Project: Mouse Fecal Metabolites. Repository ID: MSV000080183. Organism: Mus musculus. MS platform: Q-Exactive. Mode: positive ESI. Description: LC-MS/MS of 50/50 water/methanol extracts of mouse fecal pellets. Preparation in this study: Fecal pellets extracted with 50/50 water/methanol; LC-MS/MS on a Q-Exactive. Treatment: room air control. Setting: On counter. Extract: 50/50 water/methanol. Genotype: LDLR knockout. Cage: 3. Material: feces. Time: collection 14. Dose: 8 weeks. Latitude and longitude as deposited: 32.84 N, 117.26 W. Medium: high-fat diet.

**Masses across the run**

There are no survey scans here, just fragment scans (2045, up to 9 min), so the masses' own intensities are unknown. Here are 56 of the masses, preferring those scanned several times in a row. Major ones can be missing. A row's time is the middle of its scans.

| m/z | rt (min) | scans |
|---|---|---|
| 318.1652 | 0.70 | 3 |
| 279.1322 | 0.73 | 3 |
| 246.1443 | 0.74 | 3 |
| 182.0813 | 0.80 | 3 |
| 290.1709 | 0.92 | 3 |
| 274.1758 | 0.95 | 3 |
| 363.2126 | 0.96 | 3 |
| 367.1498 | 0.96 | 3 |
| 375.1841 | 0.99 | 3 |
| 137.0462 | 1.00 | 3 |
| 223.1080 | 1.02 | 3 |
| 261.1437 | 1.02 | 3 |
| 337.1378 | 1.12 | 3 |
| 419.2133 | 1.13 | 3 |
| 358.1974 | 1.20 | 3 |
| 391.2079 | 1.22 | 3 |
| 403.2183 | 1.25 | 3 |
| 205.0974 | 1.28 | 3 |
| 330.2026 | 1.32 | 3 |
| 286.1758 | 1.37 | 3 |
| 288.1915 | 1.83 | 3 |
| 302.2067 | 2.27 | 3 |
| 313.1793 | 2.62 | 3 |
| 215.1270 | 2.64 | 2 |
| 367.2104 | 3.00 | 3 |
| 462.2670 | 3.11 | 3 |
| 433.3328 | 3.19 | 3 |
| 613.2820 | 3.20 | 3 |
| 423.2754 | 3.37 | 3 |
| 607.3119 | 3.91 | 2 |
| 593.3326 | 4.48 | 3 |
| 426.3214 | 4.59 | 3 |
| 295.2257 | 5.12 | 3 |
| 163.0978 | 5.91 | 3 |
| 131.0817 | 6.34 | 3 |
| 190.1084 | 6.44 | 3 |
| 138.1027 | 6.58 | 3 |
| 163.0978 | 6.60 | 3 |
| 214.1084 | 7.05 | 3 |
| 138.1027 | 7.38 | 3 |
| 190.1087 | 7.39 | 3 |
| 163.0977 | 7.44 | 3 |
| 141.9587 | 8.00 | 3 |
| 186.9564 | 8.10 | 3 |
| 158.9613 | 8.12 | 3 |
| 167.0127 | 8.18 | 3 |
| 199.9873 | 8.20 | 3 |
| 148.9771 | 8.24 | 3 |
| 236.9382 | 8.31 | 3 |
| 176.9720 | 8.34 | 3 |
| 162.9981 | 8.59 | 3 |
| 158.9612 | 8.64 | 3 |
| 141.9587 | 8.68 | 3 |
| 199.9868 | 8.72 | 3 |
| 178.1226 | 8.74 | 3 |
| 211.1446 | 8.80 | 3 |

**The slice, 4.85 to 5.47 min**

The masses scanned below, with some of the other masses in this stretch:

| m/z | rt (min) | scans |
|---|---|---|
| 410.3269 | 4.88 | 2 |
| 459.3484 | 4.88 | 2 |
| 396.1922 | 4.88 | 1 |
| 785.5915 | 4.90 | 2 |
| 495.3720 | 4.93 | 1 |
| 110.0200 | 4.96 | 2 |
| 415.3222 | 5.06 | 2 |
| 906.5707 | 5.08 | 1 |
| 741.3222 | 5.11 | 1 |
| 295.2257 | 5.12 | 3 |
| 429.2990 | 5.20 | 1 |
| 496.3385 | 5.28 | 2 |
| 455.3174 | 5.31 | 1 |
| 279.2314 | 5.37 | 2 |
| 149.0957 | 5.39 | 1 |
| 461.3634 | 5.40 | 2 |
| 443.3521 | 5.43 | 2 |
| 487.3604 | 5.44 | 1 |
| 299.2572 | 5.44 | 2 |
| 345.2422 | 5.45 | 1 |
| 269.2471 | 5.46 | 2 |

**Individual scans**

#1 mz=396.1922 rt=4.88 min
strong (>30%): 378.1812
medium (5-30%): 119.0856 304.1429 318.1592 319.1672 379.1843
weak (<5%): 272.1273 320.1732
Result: Tentative composition C22H26N3O4+. (p = 0.59).
Fragment ions:
  119.0856 C9H11+
  272.1273 C16H18NO3+
  304.1429 C19H18N3O+
  318.1592 C20H20N3O+
  378.1812 C22H24N3O3+

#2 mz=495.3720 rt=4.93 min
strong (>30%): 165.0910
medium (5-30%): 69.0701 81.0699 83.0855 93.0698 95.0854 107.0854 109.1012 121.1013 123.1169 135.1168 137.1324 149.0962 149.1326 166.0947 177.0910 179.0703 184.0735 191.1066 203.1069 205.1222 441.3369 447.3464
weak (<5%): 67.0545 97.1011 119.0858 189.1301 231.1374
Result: Likely formula C29H50O6 ([M+H]+, ion C29H51O6+). (p = 0.91).
Fragment ions:
  67.0545 C5H7+
  69.0701 C5H9+
  81.0699 C6H9+
  83.0855 C6H11+
  93.0698 C7H9+
  95.0854 C7H11+
  97.1011 C7H13+
  107.0854 C8H11+
  109.1012 C8H13+
  119.0858 C9H11+
  121.1013 C9H13+
  123.1169 C9H15+
  135.1168 C10H15+
  137.1324 C10H17+
  149.0962 C10H13O+
  149.1326 C11H17+
  165.0910 C10H13O2+
  177.0910 C11H13O2+
  179.0703 C10H11O3+
  191.1066 C12H15O2+
  203.1069 C13H15O2+
  205.1222 C13H17O2+
  231.1374 C15H19O2+
  441.3369 C29H45O3+
  447.3464 C28H47O4+

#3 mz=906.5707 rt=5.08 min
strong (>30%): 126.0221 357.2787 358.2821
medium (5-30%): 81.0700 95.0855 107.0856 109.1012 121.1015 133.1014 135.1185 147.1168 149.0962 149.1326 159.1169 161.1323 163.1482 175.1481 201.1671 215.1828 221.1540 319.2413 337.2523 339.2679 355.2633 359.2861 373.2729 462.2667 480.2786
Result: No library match. No confident formula. Low-mass fragments fit 163.1482 C12H19+, 161.1323 C12H17+, 159.1169 C12H15+, 149.1326 C11H17+, 147.1168 C11H15+, 133.1014 C10H13+, 121.1015 C9H13+, 109.1012 C8H13+, 107.0856 C8H11+, 95.0855 C7H11+, 81.0700 C6H9+.

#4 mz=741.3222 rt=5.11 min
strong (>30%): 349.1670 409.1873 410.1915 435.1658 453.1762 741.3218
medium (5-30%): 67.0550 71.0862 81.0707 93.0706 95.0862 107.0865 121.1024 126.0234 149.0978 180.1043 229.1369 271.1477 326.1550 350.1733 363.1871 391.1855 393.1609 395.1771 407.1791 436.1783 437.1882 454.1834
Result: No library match. No confident formula. Low-mass fragments fit 121.1024 C9H13+, 107.0865 C8H11+, 95.0862 C7H11+, 93.0706 C7H9+, 81.0707 C6H9+, 71.0862 C5H11+, 67.0550 C5H7+.

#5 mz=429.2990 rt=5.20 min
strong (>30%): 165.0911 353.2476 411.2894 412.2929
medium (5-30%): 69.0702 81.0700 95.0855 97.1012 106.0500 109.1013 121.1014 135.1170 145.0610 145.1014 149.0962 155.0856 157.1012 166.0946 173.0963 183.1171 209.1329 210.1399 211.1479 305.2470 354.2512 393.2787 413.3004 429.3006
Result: Ion formula C25H42NaO4+; adduct and structure open. This ion alone may not settle the call. (p = 0.90).
Fragment ions:
  69.0702 C5H9+
  81.0700 C6H9+
  95.0855 C7H11+
  97.1012 C7H13+
  109.1013 C8H13+
  121.1014 C9H13+
  135.1170 C10H15+
  145.1014 C11H13+
  149.0962 C10H13O+
  155.0856 C12H11+
  157.1012 C12H13+
  165.0911 C10H13O2+
  173.0963 C12H13O+
  183.1171 C14H15+
  209.1329 C16H17+
  210.1399 C16H18+•
  211.1479 C16H19+
  411.2894 C25H40NaO3+
  429.3006 C25H42NaO4+ precursor

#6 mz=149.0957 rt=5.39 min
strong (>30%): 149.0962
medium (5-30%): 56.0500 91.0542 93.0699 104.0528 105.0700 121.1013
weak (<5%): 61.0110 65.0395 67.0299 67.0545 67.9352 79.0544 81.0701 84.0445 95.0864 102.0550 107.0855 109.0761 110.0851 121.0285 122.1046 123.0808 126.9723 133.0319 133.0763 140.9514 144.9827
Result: Ion formula C10H13O+; adduct and structure open. (p = 1.00).
Fragment ions:
  65.0395 C5H5+
  67.0545 C5H7+
  79.0544 C6H7+
  81.0701 C6H9+
  91.0542 C7H7+
  93.0699 C7H9+
  95.0864 C7H11+
  105.0700 C8H9+
  107.0855 C8H11+
  121.1013 C9H13+
  123.0808 C8H11O+
  149.0962 C10H13O+ precursor

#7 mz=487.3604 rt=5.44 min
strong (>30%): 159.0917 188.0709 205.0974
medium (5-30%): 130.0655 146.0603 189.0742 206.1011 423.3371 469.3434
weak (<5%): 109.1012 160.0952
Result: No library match. No confident formula. Low-mass fragments fit 159.0917 C10H11N2+, 130.0655 C9H8N+.

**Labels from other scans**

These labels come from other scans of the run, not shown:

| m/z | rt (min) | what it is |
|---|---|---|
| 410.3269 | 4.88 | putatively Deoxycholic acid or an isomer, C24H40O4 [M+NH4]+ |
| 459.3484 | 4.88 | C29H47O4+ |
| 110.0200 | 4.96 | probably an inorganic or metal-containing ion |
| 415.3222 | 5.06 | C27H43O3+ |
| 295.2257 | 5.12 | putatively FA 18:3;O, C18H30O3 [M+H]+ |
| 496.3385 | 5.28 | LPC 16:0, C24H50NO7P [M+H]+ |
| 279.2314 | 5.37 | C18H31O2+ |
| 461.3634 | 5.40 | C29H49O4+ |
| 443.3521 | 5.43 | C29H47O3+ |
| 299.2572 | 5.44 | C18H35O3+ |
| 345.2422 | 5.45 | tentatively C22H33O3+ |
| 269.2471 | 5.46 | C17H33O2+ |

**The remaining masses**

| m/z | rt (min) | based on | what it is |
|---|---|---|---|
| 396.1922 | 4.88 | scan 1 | tentatively C22H26N3O4+ |
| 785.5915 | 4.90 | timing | probably [2M+H]+ of the molecule that gives 410.3269 (putatively Deoxycholic acid or an isomer) |
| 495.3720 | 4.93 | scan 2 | probably C29H50O6 [M+H]+ |
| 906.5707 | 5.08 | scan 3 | unassigned |
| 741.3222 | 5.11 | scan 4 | unassigned |
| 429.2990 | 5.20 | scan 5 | probably C25H42NaO4+ |
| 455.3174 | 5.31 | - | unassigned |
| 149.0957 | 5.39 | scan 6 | C10H13O+ |
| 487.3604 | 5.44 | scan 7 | unassigned |

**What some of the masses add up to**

- At 4.88 min, 2 masses probably come from one molecule, putatively Deoxycholic acid or an isomer (C24H40O4): 410.3269 [M+NH4]+ and 785.5915 [2M+H]+.